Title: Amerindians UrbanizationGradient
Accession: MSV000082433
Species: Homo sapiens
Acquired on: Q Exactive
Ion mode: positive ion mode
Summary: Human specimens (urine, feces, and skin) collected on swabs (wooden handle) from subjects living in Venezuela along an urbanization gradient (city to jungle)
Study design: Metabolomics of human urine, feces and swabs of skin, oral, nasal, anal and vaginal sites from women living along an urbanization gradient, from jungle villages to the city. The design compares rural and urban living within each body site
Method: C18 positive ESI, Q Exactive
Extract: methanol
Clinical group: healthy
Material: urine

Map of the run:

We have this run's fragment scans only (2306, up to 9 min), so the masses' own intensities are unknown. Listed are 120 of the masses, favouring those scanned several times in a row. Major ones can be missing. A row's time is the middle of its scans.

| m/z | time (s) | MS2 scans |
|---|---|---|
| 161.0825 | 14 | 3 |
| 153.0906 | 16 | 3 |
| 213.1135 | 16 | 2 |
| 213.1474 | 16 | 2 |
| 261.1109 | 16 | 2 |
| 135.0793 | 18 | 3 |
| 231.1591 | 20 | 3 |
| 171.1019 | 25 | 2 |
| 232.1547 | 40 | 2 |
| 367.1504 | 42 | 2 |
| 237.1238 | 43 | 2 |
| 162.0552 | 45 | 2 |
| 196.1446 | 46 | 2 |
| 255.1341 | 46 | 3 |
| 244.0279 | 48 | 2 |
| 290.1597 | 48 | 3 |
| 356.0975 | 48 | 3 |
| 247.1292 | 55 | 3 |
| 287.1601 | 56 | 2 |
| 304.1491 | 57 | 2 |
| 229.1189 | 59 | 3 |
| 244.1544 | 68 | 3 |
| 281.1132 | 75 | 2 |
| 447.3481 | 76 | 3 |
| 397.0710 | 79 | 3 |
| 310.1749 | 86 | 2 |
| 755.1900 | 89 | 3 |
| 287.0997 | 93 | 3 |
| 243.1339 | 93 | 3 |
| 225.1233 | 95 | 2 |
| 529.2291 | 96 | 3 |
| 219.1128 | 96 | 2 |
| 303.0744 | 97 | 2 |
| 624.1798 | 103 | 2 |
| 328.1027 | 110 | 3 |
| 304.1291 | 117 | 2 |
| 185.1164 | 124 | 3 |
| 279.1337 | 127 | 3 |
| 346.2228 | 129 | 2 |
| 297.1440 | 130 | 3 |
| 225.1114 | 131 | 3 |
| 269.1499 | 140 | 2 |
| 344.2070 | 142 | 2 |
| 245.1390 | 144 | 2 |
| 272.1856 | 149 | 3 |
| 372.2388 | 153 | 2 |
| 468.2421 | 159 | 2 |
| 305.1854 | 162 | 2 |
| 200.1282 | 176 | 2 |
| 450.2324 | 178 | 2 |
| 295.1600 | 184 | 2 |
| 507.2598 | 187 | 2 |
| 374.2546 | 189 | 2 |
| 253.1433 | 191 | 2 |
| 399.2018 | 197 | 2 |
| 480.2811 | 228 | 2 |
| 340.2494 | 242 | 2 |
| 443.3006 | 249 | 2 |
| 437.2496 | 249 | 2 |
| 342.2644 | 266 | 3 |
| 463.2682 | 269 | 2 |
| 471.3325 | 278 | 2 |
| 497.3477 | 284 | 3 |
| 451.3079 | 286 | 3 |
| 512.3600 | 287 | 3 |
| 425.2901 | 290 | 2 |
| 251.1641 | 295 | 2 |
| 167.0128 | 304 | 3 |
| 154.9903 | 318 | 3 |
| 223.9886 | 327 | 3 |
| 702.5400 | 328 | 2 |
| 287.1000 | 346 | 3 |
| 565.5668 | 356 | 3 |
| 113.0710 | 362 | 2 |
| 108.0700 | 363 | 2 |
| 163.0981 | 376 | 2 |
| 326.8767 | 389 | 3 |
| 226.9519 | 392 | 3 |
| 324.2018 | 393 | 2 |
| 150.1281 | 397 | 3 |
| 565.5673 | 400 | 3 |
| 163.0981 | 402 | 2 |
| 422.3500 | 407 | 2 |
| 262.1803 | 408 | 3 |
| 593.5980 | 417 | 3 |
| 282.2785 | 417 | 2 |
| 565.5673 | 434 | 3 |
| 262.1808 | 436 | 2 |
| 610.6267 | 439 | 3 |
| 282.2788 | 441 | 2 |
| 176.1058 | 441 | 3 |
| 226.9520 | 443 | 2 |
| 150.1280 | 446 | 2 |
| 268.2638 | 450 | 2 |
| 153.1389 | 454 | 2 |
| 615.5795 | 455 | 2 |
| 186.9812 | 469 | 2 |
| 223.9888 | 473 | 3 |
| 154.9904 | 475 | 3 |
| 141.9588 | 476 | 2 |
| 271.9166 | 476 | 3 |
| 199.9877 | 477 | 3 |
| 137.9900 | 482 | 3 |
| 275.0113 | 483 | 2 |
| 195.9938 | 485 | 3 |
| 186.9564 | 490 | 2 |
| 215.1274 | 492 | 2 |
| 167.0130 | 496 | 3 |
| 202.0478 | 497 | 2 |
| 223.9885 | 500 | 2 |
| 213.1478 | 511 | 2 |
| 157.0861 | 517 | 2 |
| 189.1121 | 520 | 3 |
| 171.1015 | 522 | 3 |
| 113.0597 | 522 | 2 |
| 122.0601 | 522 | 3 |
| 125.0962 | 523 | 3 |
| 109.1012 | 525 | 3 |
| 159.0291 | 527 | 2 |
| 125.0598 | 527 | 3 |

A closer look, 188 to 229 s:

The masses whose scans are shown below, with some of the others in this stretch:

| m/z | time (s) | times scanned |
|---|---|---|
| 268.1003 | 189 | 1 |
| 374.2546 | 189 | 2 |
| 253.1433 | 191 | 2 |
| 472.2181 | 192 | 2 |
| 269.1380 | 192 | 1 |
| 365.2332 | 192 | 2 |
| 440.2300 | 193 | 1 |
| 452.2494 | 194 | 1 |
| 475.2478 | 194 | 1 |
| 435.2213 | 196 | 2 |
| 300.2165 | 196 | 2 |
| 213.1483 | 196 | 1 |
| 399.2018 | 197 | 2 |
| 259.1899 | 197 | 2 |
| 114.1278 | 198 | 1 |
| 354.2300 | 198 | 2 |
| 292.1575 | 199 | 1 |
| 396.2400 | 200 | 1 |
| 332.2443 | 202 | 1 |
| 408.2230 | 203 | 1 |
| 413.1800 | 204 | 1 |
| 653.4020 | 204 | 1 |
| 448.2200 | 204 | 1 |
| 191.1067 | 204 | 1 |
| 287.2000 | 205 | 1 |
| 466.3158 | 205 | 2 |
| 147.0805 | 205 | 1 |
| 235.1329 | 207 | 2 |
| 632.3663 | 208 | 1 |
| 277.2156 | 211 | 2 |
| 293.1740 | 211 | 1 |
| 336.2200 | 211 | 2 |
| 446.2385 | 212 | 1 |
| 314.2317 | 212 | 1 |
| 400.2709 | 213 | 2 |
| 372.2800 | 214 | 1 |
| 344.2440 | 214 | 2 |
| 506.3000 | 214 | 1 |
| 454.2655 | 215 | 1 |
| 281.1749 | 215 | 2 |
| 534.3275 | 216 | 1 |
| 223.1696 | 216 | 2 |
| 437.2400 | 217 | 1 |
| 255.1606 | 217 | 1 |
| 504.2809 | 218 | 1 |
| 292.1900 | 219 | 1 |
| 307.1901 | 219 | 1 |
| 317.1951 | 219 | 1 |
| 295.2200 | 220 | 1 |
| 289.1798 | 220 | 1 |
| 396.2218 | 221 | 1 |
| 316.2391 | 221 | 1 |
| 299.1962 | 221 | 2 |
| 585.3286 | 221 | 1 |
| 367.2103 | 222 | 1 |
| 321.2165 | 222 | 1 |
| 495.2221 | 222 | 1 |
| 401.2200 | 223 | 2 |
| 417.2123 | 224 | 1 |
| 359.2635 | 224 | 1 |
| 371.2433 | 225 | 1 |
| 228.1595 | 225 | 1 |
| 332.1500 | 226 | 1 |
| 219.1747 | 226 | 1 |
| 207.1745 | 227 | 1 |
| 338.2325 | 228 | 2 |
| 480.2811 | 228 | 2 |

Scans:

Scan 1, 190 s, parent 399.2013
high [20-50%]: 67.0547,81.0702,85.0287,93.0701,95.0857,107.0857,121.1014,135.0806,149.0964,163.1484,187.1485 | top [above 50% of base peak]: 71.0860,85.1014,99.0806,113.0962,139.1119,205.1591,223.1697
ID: Ion formula C20H31O8+; adduct and structure open.
Peak assignments:
  67.0547 = C5H7+
  71.0860 = C5H11+
  81.0702 = C6H9+
  85.0287 = C4H5O2+
  85.1014 = C6H13+
  93.0701 = C7H9+
  95.0857 = C7H11+
  99.0806 = C6H11O+
  107.0857 = C8H11+
  113.0962 = C7H13O+
  121.1014 = C9H13+
  135.0806 = C9H11O+
  139.1119 = C9H15O+
  149.0964 = C10H13O+
  163.1484 = C12H19+
  187.1485 = C14H19+
  205.1591 = C14H21O+ (C6H10O7 lost)
  223.1697 = C14H23O2+ (C6H8O6 lost)

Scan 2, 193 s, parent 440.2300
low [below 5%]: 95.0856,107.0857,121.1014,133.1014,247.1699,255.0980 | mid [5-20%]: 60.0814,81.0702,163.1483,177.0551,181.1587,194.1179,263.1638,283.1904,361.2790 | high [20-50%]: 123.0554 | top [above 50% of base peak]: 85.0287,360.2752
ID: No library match. Tentative formulas, best first: C19H38NO8S+, score 0.08. Precursor loses SO3 to 360.2752. Fragments with one fitting formula: 163.1483 C12H19+, 85.0287 C4H5O2+, 81.0702 C6H9+, 60.0814 C3H10N+.

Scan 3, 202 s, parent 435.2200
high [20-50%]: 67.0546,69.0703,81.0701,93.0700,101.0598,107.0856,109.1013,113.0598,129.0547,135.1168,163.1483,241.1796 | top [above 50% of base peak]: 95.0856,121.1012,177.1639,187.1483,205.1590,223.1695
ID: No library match. Tentative formulas, best first: C24H35O5S+, score 0.79. The first would be C24H34O5S as [M+H]+. Under C24H35O5S+: assigned ions: 241.1796 C14H25O3+, 223.1695 C14H23O2+, 205.1590 C14H21O+, 187.1483 C14H19+, 177.1639 C13H21+, 163.1483 C12H19+, 135.1168 C10H15+, 129.0547 C6H9O3+, 121.1012 C9H13+, 113.0598 C6H9O2+, 109.1013 C8H13+, 107.0856 C8H11+, 101.0598 C5H9O2+, 95.0856 C7H11+, 93.0700 C7H9+, 81.0701 C6H9+, 69.0703 C5H9+, 67.0546 C5H7+.

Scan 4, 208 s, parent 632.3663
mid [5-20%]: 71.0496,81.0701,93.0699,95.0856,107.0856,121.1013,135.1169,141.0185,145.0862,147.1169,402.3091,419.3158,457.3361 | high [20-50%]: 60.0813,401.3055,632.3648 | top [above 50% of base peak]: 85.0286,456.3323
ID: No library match. Formula: undetermined. Precursor loses C6H8O6 to 456.3323. Fragments with one fitting formula: 147.1169 C11H15+, 145.0862 C7H13O3+, 135.1169 C10H15+, 121.1013 C9H13+, 107.0856 C8H11+, 95.0856 C7H11+, 93.0699 C7H9+, 85.0286 C4H5O2+, 81.0701 C6H9+, 71.0496 C4H7O+, 60.0813 C3H10N+.

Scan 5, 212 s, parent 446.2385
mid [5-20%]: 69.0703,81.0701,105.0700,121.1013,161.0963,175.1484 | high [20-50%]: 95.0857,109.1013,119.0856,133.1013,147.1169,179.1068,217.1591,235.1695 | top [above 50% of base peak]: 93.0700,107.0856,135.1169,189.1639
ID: Likely formula C21H32O9 ([M+NH4]+, ion C21H36NO9+). Class: Prenol lipids.
Peak assignments:
  69.0703 = C5H9+
  81.0701 = C6H9+
  93.0700 = C7H9+
  95.0857 = C7H11+
  105.0700 = C8H9+
  107.0856 = C8H11+
  109.1013 = C8H13+
  119.0856 = C9H11+
  121.1013 = C9H13+
  133.1013 = C10H13+
  135.1169 = C10H15+
  147.1169 = C11H15+
  161.0963 = C11H13O+
  175.1484 = C13H19+
  179.1068 = C11H15O2+
  189.1639 = C14H21+
  217.1591 = C15H21O+
  235.1695 = C15H23O2+

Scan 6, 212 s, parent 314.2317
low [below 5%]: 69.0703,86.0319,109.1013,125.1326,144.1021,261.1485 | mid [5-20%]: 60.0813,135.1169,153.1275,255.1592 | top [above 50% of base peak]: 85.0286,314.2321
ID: C17H32NO4, seen as [M]+: CAR 10:1.
Peak assignments:
  60.0813 = C3H10N+
  85.0286 = C4H5O2+
  135.1169 = C10H15+ (C7H17NO4 lost)
  153.1275 = C10H17O+ (C7H15NO3 lost)
  255.1592 = C14H23O4+ (C3H9N lost)
  314.2321 = C17H32NO4+ (precursor)

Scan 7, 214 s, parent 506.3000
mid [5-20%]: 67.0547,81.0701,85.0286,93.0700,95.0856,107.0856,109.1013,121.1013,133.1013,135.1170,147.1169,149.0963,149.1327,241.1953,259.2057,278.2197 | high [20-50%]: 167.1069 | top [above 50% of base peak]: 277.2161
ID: Likely formula C24H40O10 ([M+NH4]+, ion C24H44NO10+). Class: Fatty Acyls.
Peak assignments:
  67.0547 = C5H7+
  81.0701 = C6H9+
  85.0286 = C4H5O2+
  93.0700 = C7H9+
  95.0856 = C7H11+
  107.0856 = C8H11+
  109.1013 = C8H13+
  121.1013 = C9H13+
  133.1013 = C10H13+
  135.1170 = C10H15+
  147.1169 = C11H15+
  149.0963 = C10H13O+
  149.1327 = C11H17+
  167.1069 = C10H15O2+
  241.1953 = C18H25+
  259.2057 = C18H27O+
  277.2161 = C18H29O2+

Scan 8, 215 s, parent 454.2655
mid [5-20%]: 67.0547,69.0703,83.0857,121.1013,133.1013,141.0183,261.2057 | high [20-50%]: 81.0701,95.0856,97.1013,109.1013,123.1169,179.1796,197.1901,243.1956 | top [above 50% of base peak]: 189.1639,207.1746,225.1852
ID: Likely formula C20H36O10 ([M+NH4]+, ion C20H40NO10+).
Peak assignments:
  67.0547 = C5H7+
  69.0703 = C5H9+
  81.0701 = C6H9+
  83.0857 = C6H11+
  95.0856 = C7H11+
  97.1013 = C7H13+
  109.1013 = C8H13+
  121.1013 = C9H13+
  123.1169 = C9H15+
  133.1013 = C10H13+
  141.0183 = C6H5O4+
  179.1796 = C13H23+
  189.1639 = C14H21+
  197.1901 = C13H25O+
  207.1746 = C14H23O+
  225.1852 = C14H25O2+
  243.1956 = C14H27O3+
  261.2057 = C14H29O4+ (C6H11NO6 lost)

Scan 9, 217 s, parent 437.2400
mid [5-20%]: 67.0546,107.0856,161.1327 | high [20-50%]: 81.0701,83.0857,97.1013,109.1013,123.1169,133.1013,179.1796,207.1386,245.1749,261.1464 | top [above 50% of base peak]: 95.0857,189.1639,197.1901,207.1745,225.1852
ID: Appears at about the same time as scan 8, and the two masses fit one molecule, C20H36O10, as [M+NH4]+ there and [M+H]+ here. So this ion is probably C20H37O10+.
Peak assignments:
  67.0546 = C5H7+
  81.0701 = C6H9+
  83.0857 = C6H11+
  95.0857 = C7H11+
  97.1013 = C7H13+
  107.0856 = C8H11+
  109.1013 = C8H13+
  123.1169 = C9H15+
  133.1013 = C10H13+
  161.1327 = C12H17+
  179.1796 = C13H23+
  189.1639 = C14H21+
  197.1901 = C13H25O+
  207.1386 = C13H19O2+
  207.1745 = C14H23O+
  225.1852 = C14H25O2+
  245.1749 = C13H25O4+ (C7H12O6 lost)

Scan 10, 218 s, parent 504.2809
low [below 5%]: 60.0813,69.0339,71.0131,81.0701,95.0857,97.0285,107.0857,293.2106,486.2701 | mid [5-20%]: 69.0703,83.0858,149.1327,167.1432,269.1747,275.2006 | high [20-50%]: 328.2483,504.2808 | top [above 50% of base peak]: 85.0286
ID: Tentative composition C24H42NO10+.
Peak assignments:
  69.0703 = C5H9+
  83.0858 = C6H11+
  85.0286 = C4H5O2+
  149.1327 = C11H17+
  167.1432 = C11H19O+
  269.1747 = C15H25O4+
  275.2006 = C18H27O2+
  293.2106 = C18H29O3+
  328.2483 = C18H34NO4+ (C6H8O6 lost)
  504.2808 = C24H42NO10+ (precursor)

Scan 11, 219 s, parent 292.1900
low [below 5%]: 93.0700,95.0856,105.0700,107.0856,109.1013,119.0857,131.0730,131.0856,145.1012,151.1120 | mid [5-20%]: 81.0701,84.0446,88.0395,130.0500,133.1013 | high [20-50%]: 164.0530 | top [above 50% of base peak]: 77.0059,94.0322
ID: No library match. Formula: undetermined. Fragments with one fitting formula: 133.1013 C10H13+, 130.0500 C5H8NO3+, 88.0395 C3H6NO2+, 84.0446 C4H6NO+, 81.0701 C6H9+.

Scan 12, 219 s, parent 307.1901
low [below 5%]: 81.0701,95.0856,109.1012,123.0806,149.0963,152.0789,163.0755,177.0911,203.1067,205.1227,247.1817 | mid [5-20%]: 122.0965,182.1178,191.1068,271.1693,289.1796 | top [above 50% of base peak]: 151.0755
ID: [M+H]+ of C18H26O4; best candidate, uncertain: 5'-Carboxy-gamma-chromanol, Cc1c(O)cc2c(c1C)OC(C)(CCCC(C)C(=O)O)CC2.
Peak assignments:
  151.0755 = C9H11O2+ (C9H16O2 lost)
  163.0755 = C10H11O2+ (C8H16O2 lost)
  177.0911 = C11H13O2+ (C7H14O2 lost)
  191.1068 = C12H15O2+ (C6H12O2 lost)
  203.1067 = C13H15O2+ (C5H12O2 lost)
  271.1693 = C18H23O2+ (2 H2O lost)
  289.1796 = C18H25O3+ (H2O lost)
Ranked candidates for C18H26O4 [M+H]+:
  5'-Carboxy-gamma-chromanol, Cc1c(O)cc2c(c1C)OC(C)(CCCC(C)C(=O)O)CC2: 0.53
  other: 0.47

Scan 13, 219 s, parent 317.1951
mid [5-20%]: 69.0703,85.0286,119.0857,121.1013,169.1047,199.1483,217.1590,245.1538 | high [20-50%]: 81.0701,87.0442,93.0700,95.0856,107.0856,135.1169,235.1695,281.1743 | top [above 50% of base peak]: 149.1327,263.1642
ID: Likely formula C16H28O6 ([M+H]+, ion C16H29O6+).
Peak assignments:
  69.0703 = C5H9+
  81.0701 = C6H9+
  85.0286 = C4H5O2+
  87.0442 = C4H7O2+
  93.0700 = C7H9+
  95.0856 = C7H11+
  107.0856 = C8H11+
  119.0857 = C9H11+
  121.1013 = C9H13+ (C7H16O6 lost)
  135.1169 = C10H15+ (C6H14O6 lost)
  149.1327 = C11H17+ (C5H12O6 lost)
  199.1483 = C15H19+
  217.1590 = C15H21O+
  235.1695 = C15H23O2+
  245.1538 = C16H21O2+
  263.1642 = C16H23O3+ (3 H2O lost)
  281.1743 = C16H25O4+ (2 H2O lost)

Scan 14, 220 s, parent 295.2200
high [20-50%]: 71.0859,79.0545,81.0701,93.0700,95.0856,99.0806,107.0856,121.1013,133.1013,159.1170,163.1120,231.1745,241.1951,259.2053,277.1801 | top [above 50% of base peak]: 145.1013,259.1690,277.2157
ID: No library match. Formula: undetermined. Fragments with one fitting formula: 133.1013 C10H13+, 121.1013 C9H13+, 107.0856 C8H11+, 95.0856 C7H11+, 93.0700 C7H9+, 81.0701 C6H9+, 79.0545 C6H7+, 71.0859 C5H11+.

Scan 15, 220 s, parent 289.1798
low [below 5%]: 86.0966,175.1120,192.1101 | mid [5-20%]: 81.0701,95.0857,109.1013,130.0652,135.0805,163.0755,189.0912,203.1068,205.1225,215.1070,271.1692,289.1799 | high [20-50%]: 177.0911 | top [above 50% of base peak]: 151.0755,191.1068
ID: Comes out with scan 12, and the two masses fit one molecule, C18H26O4, as [M+H]+ there and [M+H-H2O]+ here. The ion is then C18H25O3+.
Peak assignments:
  81.0701 = C6H9+
  95.0857 = C7H11+ (C11H14O3 lost)
  109.1013 = C8H13+ (C10H12O3 lost)
  135.0805 = C9H11O+ (C9H14O2 lost)
  151.0755 = C9H11O2+ (C9H14O lost)
  163.0755 = C10H11O2+ (C8H14O lost)
  175.1120 = C12H15O+ (C6H10O2 lost)
  177.0911 = C11H13O2+ (C7H12O lost)
  189.0912 = C12H13O2+ (C6H12O lost)
  191.1068 = C12H15O2+ (C6H10O lost)
  203.1068 = C13H15O2+ (C5H10O lost)
  205.1225 = C13H17O2+ (C5H8O lost)
  215.1070 = C14H15O2+ (C4H10O lost)
  271.1692 = C18H23O2+ (H2O lost)
  289.1799 = C18H25O3+ (precursor)

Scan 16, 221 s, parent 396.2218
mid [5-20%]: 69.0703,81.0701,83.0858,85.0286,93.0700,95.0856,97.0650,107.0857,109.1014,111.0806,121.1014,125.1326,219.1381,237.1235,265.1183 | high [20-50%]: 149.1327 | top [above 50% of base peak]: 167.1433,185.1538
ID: Likely formula C17H30O9 ([M+NH4]+, ion C17H34NO9+).
Peak assignments:
  69.0703 = C5H9+
  81.0701 = C6H9+
  83.0858 = C6H11+
  85.0286 = C4H5O2+
  93.0700 = C7H9+
  95.0856 = C7H11+
  97.0650 = C6H9O+
  107.0857 = C8H11+
  109.1014 = C8H13+
  111.0806 = C7H11O+
  121.1014 = C9H13+
  125.1326 = C9H17+
  149.1327 = C11H17+
  167.1433 = C11H19O+
  185.1538 = C11H21O2+
  219.1381 = C14H19O2+

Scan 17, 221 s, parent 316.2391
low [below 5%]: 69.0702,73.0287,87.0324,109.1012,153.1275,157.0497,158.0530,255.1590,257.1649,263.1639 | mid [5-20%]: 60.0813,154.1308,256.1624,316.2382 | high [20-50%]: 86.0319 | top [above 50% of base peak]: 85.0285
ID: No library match. Formula: undetermined. Fragments with one fitting formula: 85.0285 C4H5O2+, 60.0813 C3H10N+.

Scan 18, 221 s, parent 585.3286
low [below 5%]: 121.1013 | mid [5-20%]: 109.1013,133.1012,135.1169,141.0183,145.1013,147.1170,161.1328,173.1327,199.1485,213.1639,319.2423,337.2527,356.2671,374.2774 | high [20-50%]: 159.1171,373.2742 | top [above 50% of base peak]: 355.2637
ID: Likely formula C30H48O11 ([M+H]+, ion C30H49O11+). Class: Steroids and steroid derivatives.
Peak assignments:
  109.1013 = C8H13+
  121.1013 = C9H13+
  133.1012 = C10H13+
  135.1169 = C10H15+
  141.0183 = C6H5O4+
  145.1013 = C11H13+
  147.1170 = C11H15+
  159.1171 = C12H15+
  161.1328 = C12H17+
  173.1327 = C13H17+
  199.1485 = C15H19+
  213.1639 = C16H21+
  319.2423 = C24H31+
  355.2637 = C24H35O2+
  373.2742 = C24H37O3+
Ranked candidates for C30H48O11 [M+H]+:
  hyocholate 6-O-(beta-glucuronate), CC(CCC(=O)O)C1CCC2C3C(O)C(OC4OC(C(=O)O)C(O)C(O)C4O)C4CC(O)CCC4(C)C3CCC12C: 0.08
  CC(CCC(=O)O)C1CCC2C3C(OC4OC(C(=O)O)C(O)C(O)C4O)C(O)C4CC(O)CCC4(C)C3CCC12C: 0.06
  other: 0.86

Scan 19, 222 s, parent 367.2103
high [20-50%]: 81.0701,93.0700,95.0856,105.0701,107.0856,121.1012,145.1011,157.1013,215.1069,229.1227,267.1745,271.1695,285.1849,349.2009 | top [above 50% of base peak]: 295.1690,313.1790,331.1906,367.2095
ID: Tentative composition C20H31O6+. A better scan would help confirm this.
Peak assignments:
  81.0701 = C6H9+
  93.0700 = C7H9+
  95.0856 = C7H11+
  105.0701 = C8H9+
  107.0856 = C8H11+
  121.1012 = C9H13+
  145.1011 = C11H13+
  157.1013 = C12H13+
  267.1745 = C19H23O+
  271.1695 = C18H23O2+
  285.1849 = C19H25O2+
  295.1690 = C20H23O2+
  313.1790 = C20H25O3+ (3 H2O lost)
  331.1906 = C20H27O4+ (2 H2O lost)
  349.2009 = C20H29O5+ (H2O lost)
  367.2095 = C20H31O6+ (precursor)

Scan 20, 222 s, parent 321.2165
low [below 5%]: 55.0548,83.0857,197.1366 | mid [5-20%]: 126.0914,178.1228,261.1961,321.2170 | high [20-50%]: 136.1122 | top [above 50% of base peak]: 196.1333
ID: Tentative composition C18H29N2O3+.
Peak assignments:
  83.0857 = C6H11+
  126.0914 = C7H12NO+ (C11H17NO2 lost)
  136.1122 = C9H14N+ (C9H15NO3 lost)
  178.1228 = C11H16NO+ (C7H13NO2 lost)
  196.1333 = C11H18NO2+ (C7H11NO lost)
  261.1961 = C16H25N2O+ (C2H4O2 lost)
  321.2170 = C18H29N2O3+ (precursor)

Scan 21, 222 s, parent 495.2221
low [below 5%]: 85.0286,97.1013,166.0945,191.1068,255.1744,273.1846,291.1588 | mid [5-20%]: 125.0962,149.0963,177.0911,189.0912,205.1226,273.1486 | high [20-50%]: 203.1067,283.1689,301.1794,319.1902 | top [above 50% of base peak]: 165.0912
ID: Ion formula C25H35O10+; adduct and structure open.
Peak assignments:
  85.0286 = C4H5O2+
  125.0962 = C8H13O+
  149.0963 = C10H13O+
  165.0912 = C10H13O2+
  177.0911 = C11H13O2+
  189.0912 = C12H13O2+
  191.1068 = C12H15O2+
  203.1067 = C13H15O2+
  205.1226 = C13H17O2+
  273.1486 = C17H21O3+
  283.1689 = C19H23O2+
  301.1794 = C19H25O3+ (C6H10O7 lost)
  319.1902 = C19H27O4+ (C6H8O6 lost)

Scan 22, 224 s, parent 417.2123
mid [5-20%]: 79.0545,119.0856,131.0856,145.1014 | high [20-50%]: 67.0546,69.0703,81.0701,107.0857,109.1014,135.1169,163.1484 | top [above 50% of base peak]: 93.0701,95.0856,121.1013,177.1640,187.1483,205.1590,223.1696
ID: Tentative composition C20H33O9+.
Peak assignments:
  67.0546 = C5H7+
  69.0703 = C5H9+
  79.0545 = C6H7+
  81.0701 = C6H9+
  93.0701 = C7H9+
  95.0856 = C7H11+
  107.0857 = C8H11+
  109.1014 = C8H13+
  119.0856 = C9H11+
  121.1013 = C9H13+
  131.0856 = C10H11+
  135.1169 = C10H15+
  145.1014 = C11H13+
  163.1484 = C12H19+
  177.1640 = C13H21+
  187.1483 = C14H19+
  205.1590 = C14H21O+
  223.1696 = C14H23O2+ (C6H10O7 lost)

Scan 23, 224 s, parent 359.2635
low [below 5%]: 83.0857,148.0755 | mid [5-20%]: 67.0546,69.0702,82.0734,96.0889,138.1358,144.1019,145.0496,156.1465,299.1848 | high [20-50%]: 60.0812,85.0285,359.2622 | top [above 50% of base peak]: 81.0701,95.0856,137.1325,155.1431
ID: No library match. Formula: undetermined. Fragments with one fitting formula: 137.1325 C10H17+, 95.0856 C7H11+, 85.0285 C4H5O2+, 81.0701 C6H9+, 69.0702 C5H9+, 67.0546 C5H7+, 60.0812 C3H10N+.

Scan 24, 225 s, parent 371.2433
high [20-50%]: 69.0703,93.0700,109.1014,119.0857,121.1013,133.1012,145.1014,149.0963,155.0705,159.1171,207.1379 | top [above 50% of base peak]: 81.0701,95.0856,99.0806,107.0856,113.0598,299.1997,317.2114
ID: Likely formula C20H34O6 ([M+H]+, ion C20H35O6+).
Peak assignments:
  69.0703 = C5H9+
  81.0701 = C6H9+
  93.0700 = C7H9+
  95.0856 = C7H11+
  99.0806 = C6H11O+
  107.0856 = C8H11+
  109.1014 = C8H13+
  113.0598 = C6H9O2+
  119.0857 = C9H11+
  121.1013 = C9H13+
  133.1012 = C10H13+
  145.1014 = C11H13+
  149.0963 = C10H13O+
  155.0705 = C8H11O3+
  159.1171 = C12H15+
  207.1379 = C13H19O2+ (C7H16O4 lost)
  299.1997 = C20H27O2+
  317.2114 = C20H29O3+ (3 H2O lost)

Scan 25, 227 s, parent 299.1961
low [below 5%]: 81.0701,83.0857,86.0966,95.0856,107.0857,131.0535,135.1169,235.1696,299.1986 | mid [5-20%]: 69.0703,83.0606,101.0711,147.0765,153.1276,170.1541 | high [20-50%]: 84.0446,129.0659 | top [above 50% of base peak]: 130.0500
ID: Ion formula C15H27N2O4+; adduct and structure open.
Peak assignments:
  69.0703 = C5H9+
  83.0606 = C4H7N2+
  83.0857 = C6H11+
  84.0446 = C4H6NO+
  101.0711 = C4H9N2O+ (C11H18O3 lost)
  129.0659 = C5H9N2O2+ (C10H18O2 lost)
  130.0500 = C5H8NO3+ (C10H19NO lost)
  147.0765 = C5H11N2O3+ (C10H16O lost)
  153.1276 = C10H17O+ (C5H10N2O3 lost)
  170.1541 = C10H20NO+ (C5H7NO3 lost)
  299.1986 = C15H27N2O4+ (precursor)

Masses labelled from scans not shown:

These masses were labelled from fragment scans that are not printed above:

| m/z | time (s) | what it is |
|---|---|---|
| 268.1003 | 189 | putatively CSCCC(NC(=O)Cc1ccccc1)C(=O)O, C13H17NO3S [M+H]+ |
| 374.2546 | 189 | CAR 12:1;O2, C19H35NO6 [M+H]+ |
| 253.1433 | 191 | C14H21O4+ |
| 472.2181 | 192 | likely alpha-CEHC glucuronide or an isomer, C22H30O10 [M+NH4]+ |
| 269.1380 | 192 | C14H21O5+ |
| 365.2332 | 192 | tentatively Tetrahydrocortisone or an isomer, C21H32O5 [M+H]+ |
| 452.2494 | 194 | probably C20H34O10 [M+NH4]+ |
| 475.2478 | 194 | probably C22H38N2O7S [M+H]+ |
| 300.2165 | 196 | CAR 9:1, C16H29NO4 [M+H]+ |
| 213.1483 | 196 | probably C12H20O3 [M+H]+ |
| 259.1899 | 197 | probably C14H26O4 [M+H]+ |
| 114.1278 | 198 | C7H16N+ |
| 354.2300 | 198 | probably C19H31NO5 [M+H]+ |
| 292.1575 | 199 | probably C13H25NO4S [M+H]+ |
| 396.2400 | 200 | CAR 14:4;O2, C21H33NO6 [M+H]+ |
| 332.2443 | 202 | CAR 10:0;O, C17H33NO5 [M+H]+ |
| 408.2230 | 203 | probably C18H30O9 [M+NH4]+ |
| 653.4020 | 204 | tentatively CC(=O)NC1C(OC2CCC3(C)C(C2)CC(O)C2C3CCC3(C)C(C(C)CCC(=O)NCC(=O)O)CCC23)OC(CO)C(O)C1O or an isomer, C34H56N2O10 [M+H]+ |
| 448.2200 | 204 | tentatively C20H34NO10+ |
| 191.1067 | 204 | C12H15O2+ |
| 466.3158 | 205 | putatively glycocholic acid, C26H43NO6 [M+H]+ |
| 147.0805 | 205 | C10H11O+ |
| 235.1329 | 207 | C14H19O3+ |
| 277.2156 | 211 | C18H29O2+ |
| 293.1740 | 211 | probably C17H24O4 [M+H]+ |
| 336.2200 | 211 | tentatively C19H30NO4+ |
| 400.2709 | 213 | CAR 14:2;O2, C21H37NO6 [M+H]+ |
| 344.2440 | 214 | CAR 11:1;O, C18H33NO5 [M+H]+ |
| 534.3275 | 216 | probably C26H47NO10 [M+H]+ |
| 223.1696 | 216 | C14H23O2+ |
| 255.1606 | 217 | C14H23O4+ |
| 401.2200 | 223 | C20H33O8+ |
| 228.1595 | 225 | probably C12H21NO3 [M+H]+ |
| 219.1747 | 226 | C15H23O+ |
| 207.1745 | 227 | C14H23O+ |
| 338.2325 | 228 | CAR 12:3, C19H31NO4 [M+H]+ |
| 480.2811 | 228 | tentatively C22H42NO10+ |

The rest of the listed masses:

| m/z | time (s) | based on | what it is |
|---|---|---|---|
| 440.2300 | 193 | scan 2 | unknown |
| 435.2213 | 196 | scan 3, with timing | probably [M+H]+ of the molecule that gives 452.2494 (C20H34O10) |
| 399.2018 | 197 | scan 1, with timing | probably [M+H-2H2O]+ of the molecule that gives 452.2494 (C20H34O10) |
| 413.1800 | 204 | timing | probably [M+Na]+ of the molecule that gives 408.2230 (C18H30O9) |
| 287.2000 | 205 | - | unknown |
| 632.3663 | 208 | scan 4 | unknown |
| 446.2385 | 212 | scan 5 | probably C21H32O9 [M+NH4]+ |
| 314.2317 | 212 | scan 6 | putatively CAR 10:1, C17H32NO4 [M]+ |
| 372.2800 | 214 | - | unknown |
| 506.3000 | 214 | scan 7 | probably C24H40O10 [M+NH4]+ |
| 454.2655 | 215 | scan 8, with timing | probably [M+NH4]+ of the molecule that gives 437.2400 (C20H36O10) |
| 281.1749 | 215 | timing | probably [M+H-2H2O]+ of the molecule that gives 317.1951 (C16H28O6) |
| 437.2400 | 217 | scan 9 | probably C20H36O10 [M+H]+ |
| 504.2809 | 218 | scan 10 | tentatively C24H42NO10+ |
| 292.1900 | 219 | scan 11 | unknown |
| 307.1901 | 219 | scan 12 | tentatively 5'-Carboxy-gamma-chromanol, C18H26O4 [M+H]+ |
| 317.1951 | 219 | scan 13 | probably C16H28O6 [M+H]+ |
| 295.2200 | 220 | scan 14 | unknown |
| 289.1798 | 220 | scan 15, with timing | probably [M+H-H2O]+ of the molecule that gives 307.1901 (tentatively 5'-Carboxy-gamma-chromanol) |
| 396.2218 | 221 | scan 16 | probably C17H30O9 [M+NH4]+ |
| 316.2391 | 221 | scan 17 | unknown |
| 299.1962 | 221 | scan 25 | C15H27N2O4+ |
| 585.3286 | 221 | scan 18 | probably C30H48O11 [M+H]+ |
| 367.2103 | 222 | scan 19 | tentatively C20H31O6+ |
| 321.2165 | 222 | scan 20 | tentatively C18H29N2O3+ |
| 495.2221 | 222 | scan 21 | C25H35O10+ |
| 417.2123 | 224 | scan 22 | tentatively C20H33O9+ |
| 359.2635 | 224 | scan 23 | unknown |
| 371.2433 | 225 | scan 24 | probably C20H34O6 [M+H]+ |
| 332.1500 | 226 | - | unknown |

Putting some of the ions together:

- At 194 s, 3 masses probably come from one molecule, C20H34O10: 452.2494 [M+NH4]+, 435.2213 [M+H]+ and 399.2018 [M+H-2H2O]+.
- At 203 s, 2 masses probably come from one molecule, C18H30O9: 408.2230 [M+NH4]+ and 413.1800 [M+Na]+.
- At 217 s, 2 masses probably come from one molecule, C20H36O10: 437.2400 [M+H]+ and 454.2655 [M+NH4]+.
- At 219 s, 2 masses probably come from one molecule, tentatively 5'-Carboxy-gamma-chromanol (C18H26O4): 307.1901 [M+H]+ and 289.1798 [M+H-H2O]+.
- At 219 s, 2 masses probably come from one molecule, C16H28O6: 317.1951 [M+H]+ and 281.1749 [M+H-2H2O]+.